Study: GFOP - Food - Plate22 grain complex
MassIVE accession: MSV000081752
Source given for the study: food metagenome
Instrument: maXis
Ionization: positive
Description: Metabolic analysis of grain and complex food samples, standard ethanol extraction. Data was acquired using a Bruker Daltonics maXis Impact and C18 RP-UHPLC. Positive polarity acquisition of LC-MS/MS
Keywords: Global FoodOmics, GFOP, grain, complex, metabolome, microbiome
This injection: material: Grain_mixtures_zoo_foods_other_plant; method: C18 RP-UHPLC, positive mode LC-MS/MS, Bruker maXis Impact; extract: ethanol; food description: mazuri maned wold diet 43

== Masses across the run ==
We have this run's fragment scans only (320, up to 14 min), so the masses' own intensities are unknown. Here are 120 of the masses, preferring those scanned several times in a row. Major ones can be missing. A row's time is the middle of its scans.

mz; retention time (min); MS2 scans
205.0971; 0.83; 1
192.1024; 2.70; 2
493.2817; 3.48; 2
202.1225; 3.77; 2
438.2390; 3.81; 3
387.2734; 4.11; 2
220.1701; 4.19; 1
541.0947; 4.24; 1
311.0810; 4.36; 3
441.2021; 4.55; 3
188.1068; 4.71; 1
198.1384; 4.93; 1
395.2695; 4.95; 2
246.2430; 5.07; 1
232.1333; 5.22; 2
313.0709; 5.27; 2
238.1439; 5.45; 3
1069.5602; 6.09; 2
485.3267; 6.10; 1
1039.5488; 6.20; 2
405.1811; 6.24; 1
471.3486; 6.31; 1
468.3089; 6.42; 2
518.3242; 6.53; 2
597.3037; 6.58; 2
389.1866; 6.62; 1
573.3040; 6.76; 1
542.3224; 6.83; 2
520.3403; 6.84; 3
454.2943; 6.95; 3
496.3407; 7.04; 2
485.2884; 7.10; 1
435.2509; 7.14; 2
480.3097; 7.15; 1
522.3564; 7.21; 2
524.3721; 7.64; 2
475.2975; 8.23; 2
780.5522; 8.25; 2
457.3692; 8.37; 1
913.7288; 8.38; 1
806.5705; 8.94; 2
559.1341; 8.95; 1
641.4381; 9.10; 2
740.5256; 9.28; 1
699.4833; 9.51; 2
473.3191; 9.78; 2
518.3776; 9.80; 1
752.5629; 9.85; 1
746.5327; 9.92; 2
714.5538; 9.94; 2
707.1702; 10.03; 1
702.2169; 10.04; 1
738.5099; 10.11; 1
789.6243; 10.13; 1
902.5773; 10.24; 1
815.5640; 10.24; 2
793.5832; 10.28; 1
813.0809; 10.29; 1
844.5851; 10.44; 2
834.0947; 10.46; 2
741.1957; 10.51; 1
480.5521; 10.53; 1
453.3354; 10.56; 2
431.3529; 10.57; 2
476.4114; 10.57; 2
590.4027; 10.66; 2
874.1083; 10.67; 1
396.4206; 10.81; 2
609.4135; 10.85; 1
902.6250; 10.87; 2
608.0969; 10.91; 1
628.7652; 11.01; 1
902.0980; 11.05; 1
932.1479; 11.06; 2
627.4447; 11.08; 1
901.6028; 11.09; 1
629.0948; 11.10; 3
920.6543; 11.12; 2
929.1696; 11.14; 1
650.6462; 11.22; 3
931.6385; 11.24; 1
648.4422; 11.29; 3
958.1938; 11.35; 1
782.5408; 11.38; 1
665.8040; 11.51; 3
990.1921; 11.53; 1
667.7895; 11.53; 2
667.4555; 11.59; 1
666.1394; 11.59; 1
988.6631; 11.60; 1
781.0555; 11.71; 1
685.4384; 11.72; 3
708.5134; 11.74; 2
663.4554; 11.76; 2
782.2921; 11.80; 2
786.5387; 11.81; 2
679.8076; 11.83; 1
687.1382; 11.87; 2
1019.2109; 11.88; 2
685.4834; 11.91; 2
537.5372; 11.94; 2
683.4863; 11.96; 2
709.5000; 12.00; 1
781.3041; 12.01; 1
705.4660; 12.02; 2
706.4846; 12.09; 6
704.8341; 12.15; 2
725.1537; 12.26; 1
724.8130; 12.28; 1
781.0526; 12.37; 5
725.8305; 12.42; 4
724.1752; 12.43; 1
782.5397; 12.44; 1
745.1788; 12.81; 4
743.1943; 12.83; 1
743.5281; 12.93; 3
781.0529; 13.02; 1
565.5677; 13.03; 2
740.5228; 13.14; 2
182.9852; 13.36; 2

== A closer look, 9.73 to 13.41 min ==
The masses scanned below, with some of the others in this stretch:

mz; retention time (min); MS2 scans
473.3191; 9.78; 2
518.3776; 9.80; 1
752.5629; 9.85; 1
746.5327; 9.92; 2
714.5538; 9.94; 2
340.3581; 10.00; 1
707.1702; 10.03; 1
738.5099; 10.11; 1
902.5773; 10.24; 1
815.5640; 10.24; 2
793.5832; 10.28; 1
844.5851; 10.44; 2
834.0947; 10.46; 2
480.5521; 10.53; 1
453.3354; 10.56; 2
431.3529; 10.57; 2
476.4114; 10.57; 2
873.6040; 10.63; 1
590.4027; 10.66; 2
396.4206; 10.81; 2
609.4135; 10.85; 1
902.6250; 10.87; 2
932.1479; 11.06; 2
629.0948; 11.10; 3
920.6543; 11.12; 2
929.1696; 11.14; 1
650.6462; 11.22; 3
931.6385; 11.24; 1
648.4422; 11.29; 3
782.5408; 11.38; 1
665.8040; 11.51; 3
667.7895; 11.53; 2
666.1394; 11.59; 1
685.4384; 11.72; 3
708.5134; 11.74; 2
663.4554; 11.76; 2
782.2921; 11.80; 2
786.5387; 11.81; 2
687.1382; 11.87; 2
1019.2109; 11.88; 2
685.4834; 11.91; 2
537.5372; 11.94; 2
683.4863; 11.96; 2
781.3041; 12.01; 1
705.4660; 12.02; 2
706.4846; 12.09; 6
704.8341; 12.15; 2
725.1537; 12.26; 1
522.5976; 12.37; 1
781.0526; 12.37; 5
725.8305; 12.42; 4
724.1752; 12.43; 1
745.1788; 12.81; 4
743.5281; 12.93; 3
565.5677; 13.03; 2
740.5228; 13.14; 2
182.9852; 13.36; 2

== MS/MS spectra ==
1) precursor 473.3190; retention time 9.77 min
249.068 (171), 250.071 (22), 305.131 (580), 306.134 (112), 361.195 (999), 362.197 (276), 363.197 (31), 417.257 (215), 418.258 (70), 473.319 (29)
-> Ion C29H46O3P+, likely [M+H]+ of C29H45O3P; structure open. Likely class: Benzene and substituted derivatives.
Possible structures for C29H45O3P [M+H]+ (probability):
  CC(C)(C)c1ccc(OP(C)(=O)Oc2ccc(C(C)(C)C)cc2C(C)(C)C)c(C(C)(C)C)c1, p=0.25
  bis(2,4-ditert-butylphenyl) methyl phosphite, COP(Oc1ccc(C(C)(C)C)cc1C(C)(C)C)Oc1ccc(C(C)(C)C)cc1C(C)(C)C, p=0.14
  Cc1cc(C(C)(C)C)c(OP(O)Oc2ccc(C(C)(C)C)cc2C(C)(C)C)c(C(C)(C)C)c1, p=0.11
  not listed, p=0.50
Peak assignments:
  473.319 C29H46O3P+ (precursor)
  417.257 C25H38O3P+ loss of C4H8
  361.195 C21H30O3P+
  305.131 C17H22O3P+
  249.068 C13H14O3P+

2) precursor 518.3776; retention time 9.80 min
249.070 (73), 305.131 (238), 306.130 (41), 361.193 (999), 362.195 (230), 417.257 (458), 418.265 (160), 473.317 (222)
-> Tentative formulas, best first: C31H53NO3P+ 0.08.

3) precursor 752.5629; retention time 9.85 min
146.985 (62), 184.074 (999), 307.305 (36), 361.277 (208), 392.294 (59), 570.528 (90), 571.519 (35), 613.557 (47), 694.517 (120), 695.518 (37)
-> Composition C43H79NO7P+; not identified further. Likely class: Glycerophospholipids.
Peak assignments:
  694.517 C40H73NO6P+ loss of C3H6O
  613.557 C41H73O3+
  570.528 C38H68NO2+
  184.074 C5H15NO4P+
  146.985 C4H4O4P+

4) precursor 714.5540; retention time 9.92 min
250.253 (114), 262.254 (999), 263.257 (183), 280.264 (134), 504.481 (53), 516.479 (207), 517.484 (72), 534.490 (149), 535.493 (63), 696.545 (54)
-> A weak lead: HexCer 34:2;O3, C40H75NO9, [M+H]+.
Peak assignments:
  696.545 C40H74NO8+ loss of H2O
  534.490 C34H64NO3+
  516.479 C34H62NO2+
  504.481 C33H62NO2+
  280.264 C18H34NO+
  262.254 C18H32N+
  250.253 C17H32N+

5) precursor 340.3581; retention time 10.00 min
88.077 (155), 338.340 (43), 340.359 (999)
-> Ion C22H46NO+, likely [M+H]+ of C22H45NO; structure open.
Possible structures for C22H45NO [M+H]+ (probability):
  4-octadecylmorpholine, CCCCCCCCCCCCCCCCCCN1CCOCC1, p=0.15
  N-octadecylbutanamide, CCCCCCCCCCCCCCCCCCNC(=O)CCC, p=0.04
  not listed, p=0.81
Peak assignments:
  340.359 C22H46NO+ (precursor)
  88.077 C4H10NO+

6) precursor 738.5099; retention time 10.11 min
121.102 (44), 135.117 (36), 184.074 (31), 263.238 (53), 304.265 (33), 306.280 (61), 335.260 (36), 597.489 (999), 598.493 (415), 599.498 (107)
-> [M+H]+ of PE 36:5, C41H72NO8P (rule-based lipid annotation). Only the total of carbons and double bonds is known.
Peak assignments:
  597.489 C39H65O4+
  306.280 C20H36NO+
  263.238 C18H31O+
  121.102 C9H13+

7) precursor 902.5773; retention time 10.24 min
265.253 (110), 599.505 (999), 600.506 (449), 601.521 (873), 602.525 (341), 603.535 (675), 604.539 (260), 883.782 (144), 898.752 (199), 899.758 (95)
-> Ion C47H85NO13P+, likely [M+H]+ of C47H84NO13P; structure open.
Possible structures for C47H84NO13P [M+H]+ (probability):
  CCCCCC=CCC=CCCCCCCCC(=O)OCC(COP(=O)(O)OCCNCC1(O)OCC(O)C(O)C1O)OC(=O)CCCCCCCC=CCC=CCCCCC (in silico), p=0.13
  not listed, p=0.87
Peak assignments:
  603.535 C39H71O4+
  601.521 C39H69O4+
  599.505 C39H67O4+
  265.253 C18H33O+

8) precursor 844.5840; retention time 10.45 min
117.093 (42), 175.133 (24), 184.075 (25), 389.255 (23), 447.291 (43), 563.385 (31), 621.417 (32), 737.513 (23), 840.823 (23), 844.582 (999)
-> Level 4: C49H83NO8P+.
Peak assignments:
  844.582 C49H83NO8P+ (precursor)
  737.513 C42H74O8P+
  563.385 C33H56O5P+
  447.291 C30H39O3+
  184.075 C5H15NO4P+
  175.133 C9H19O3+

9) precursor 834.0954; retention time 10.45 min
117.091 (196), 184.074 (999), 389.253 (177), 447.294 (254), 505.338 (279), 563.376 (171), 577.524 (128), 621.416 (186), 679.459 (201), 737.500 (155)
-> Small ions: 117.091 C6H13O2+.

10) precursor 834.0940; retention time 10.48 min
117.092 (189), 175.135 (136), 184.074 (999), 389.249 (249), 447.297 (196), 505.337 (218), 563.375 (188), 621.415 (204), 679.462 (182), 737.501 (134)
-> Small ions: 117.092 C6H13O2+.

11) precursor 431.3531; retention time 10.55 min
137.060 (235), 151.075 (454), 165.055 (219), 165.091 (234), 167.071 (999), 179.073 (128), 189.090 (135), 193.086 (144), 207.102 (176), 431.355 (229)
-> Ion C28H47O3+, likely [M+H]+ of C28H46O3; structure open.
Possible structures for C28H46O3 [M+H]+ (probability):
  CC1=C(C)C2=C(CCC(C)(CCCC(C)CCCC(C)CCCC(C)C)O2)C(=O)C1=O, p=0.11
  CC(=CCC1=C(O)C(C)=C(C)C(=O)C1=O)CCCC(C)CCCC(C)CCCC(C)C, p=0.06
  Cc1c(O)cc2c(c1C)OC(C)(CCCC(C)CCCC(C)CCCC(C)C)CC2=O, p=0.05
  Cc1c(O)cc2c(c1C=O)OC(C)(CCCC(C)CCCC(C)CCCC(C)C)CC2, p=0.03
  not listed, p=0.75
Peak assignments:
  431.355 C28H47O3+ (precursor)
  207.102 C12H15O3+
  193.086 C11H13O3+
  167.071 C9H11O3+
  165.091 C10H13O2+
  165.055 C9H9O3+
  151.075 C9H11O2+
  137.060 C8H9O2+

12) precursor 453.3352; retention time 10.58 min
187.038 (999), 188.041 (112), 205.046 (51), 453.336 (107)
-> Elutes with scan 11, and the two masses fit one molecule, C28H46O3, as [M+H]+ there and [M+Na]+ here. The ion is then C28H46NaO3+.
Possible structures for C28H46O3 [M+Na]+ (probability):
  Cc1c(O)cc2c(c1C=O)OC(C)(CCCC(C)CCCC(C)CCCC(C)C)CC2, p=0.11
  Cc1cc(O)c(C=O)c2c1OC(C)(CCCC(C)CCCC(C)CCCC(C)C)CC2, p=0.10
  CC(=O)c1c(O)ccc2c1OC(C)(CCCC(C)CCCC(C)CCCC(C)C)CC2, p=0.06
  CC(=O)c1cc2c(cc1O)OC(C)(CCCC(C)CCCC(C)CCCC(C)C)CC2, p=0.04
  not listed, p=0.69
Peak assignments:
  453.336 C28H46NaO3+ (precursor)
  187.038 C9H8NaO3+

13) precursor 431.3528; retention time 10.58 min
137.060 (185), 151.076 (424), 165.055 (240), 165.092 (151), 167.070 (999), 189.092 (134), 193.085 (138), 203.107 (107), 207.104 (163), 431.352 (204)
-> Ion formula probably C28H47O3+.
Peak assignments:
  431.352 C28H47O3+ (precursor)
  203.107 C13H15O2+
  193.085 C11H13O3+
  189.092 C12H13O2+
  167.070 C9H11O3+
  165.092 C10H13O2+
  165.055 C9H9O3+
  151.076 C9H11O2+
  137.060 C8H9O2+

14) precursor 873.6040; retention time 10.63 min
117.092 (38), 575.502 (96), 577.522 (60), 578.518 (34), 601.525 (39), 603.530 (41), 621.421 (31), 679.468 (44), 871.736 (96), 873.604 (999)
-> Small ions: 117.092 C6H13O2+.

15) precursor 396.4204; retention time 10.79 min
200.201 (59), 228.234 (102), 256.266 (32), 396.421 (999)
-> Ion formula probably C26H54NO+.
Peak assignments:
  396.421 C26H54NO+ (precursor)
  228.234 C14H30NO+
  200.201 C12H26NO+

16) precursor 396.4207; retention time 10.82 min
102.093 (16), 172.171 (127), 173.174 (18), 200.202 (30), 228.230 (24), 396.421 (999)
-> Ion C26H54NO+, likely [M+H]+ of C26H53NO; structure open.
Possible structures for C26H53NO [M+H]+ (probability):
  N-hexadecyldecanamide, CCCCCCCCCCCCCCCCNC(=O)CCCCCCCCC, p=0.21
  N-octyloctadecanamide, CCCCCCCCCCCCCCCCCC(=O)NCCCCCCCC, p=0.17
  16-methyl-N-octylheptadecanamide, CCCCCCCCNC(=O)CCCCCCCCCCCCCCC(C)C, p=0.10
  not listed, p=0.52
Peak assignments:
  396.421 C26H54NO+ (precursor)
  200.202 C12H26NO+
  172.171 C10H22NO+

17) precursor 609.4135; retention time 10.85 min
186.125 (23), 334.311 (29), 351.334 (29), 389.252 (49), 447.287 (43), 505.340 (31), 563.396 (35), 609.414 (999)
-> Ion formula probably C38H57O6+. This scan alone may not settle the call.

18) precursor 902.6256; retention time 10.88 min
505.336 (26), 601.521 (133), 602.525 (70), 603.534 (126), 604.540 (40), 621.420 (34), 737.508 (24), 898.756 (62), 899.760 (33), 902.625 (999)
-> Unknown.

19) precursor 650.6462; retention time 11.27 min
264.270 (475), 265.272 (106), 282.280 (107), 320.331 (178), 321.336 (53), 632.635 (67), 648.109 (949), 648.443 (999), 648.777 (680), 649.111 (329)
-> Level 3: Cer 42:1;O2 | C42H83NO3 | [M+H]+.
Peak assignments:
  632.635 C42H82NO2+ loss of H2O
  320.331 C22H42N+
  282.280 C18H36NO+
  264.270 C18H34N+

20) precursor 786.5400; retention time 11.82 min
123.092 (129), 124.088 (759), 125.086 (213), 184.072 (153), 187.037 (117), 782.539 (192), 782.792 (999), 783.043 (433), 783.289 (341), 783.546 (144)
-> Small ions: 123.092 C7H11N2+.

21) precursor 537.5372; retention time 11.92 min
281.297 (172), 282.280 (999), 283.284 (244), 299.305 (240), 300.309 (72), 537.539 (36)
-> [M+H]+ of C34H68N2O2; a weak lead is N-[2-(hexadecanoylamino)ethyl]hexadecanamide, CCCCCCCCCCCCCCCC(=O)NCCNC(=O)CCCCCCCCCCCCCCC or something close to it. Likely class: Fatty Acyls.
Peak assignments:
  537.539 C34H69N2O2+ (precursor)
  299.305 C18H39N2O+
  282.280 C18H36NO+
  281.297 C18H37N2+

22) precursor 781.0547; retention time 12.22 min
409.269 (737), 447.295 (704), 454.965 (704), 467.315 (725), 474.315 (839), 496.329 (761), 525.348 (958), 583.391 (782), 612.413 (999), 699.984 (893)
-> Ion formula probably C34H21O22+. Some main peaks are unassigned, so the spectrum may be mixed.

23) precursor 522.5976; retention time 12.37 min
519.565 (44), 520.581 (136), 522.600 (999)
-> Composition C36H76N+; not identified further.

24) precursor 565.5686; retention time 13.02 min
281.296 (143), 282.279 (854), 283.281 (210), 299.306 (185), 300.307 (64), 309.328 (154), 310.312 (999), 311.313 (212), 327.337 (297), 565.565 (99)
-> [M+H]+ of C36H72N2O2; probably N-[2-(hexadecanoylamino)ethyl]octadecanamide, CCCCCCCCCCCCCCCCCC(=O)NCCNC(=O)CCCCCCCCCCCCCCC or a near isomer.
Peak assignments:
  565.565 C36H73N2O2+ (precursor)
  327.337 C20H43N2O+
  310.312 C20H40NO+
  309.328 C20H41N2+
  299.306 C18H39N2O+
  282.279 C18H36NO+
  281.296 C18H37N2+

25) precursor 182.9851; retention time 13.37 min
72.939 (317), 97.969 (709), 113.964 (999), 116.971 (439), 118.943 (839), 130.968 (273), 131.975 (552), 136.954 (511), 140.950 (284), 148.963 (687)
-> Reads as inorganic or metal-containing ion.

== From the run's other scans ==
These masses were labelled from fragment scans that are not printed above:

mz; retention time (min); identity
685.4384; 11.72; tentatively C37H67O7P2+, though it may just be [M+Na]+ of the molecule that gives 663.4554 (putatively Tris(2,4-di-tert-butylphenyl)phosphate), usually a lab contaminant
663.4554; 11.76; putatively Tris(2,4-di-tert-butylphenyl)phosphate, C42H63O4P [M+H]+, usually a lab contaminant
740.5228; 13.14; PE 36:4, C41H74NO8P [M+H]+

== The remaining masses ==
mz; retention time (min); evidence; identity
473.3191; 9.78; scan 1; probably C29H45O3P [M+H]+
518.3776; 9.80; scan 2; not assigned
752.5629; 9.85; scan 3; C43H79NO7P+
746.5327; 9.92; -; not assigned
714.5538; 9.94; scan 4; tentatively HexCer 34:2;O3, C40H75NO9 [M+H]+
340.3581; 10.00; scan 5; probably C22H45NO [M+H]+
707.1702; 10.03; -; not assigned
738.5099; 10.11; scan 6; PE 36:5, C41H72NO8P [M+H]+
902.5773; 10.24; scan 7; probably C47H84NO13P [M+H]+
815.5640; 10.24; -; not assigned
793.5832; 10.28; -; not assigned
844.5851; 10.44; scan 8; C49H83NO8P+
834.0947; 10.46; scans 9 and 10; not assigned
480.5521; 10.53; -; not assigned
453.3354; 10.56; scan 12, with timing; probably [M+Na]+ of the molecule that gives 431.3529 (C28H46O3)
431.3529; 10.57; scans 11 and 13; probably C28H46O3 [M+H]+
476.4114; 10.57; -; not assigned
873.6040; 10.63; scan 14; not assigned
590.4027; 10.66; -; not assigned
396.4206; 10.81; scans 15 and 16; probably C26H53NO [M+H]+
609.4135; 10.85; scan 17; tentatively C38H57O6+
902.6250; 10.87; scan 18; not assigned
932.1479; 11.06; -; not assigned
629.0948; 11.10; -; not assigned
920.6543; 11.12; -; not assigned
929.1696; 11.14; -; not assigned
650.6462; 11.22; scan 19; Cer 42:1;O2, C42H83NO3 [M+H]+
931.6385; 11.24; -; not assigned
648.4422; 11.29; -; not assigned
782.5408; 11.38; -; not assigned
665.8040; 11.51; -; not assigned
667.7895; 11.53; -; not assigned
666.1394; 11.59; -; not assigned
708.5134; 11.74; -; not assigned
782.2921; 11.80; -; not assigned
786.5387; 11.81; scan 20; not assigned
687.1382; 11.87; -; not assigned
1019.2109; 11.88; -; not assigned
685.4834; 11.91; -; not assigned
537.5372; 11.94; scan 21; tentatively N-[2-(hexadecanoylamino)ethyl]hexadecanamide or an isomer, C34H68N2O2 [M+H]+, usually a lab contaminant
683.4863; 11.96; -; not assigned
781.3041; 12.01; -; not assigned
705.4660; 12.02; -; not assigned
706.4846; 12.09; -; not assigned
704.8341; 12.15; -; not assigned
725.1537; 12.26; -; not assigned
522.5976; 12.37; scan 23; probably C36H76N+
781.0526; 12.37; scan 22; tentatively C34H21O22+ (the spectrum may be mixed)
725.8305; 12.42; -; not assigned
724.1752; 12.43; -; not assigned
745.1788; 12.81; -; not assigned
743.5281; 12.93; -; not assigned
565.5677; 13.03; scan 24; likely N-[2-(hexadecanoylamino)ethyl]octadecanamide or an isomer, C36H72N2O2 [M+H]+, usually a lab contaminant
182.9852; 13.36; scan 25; probably an inorganic or metal-containing ion

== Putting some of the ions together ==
- At 10.57 min, 2 masses probably come from one molecule, C28H46O3: 431.3529 [M+H]+ and 453.3354 [M+Na]+.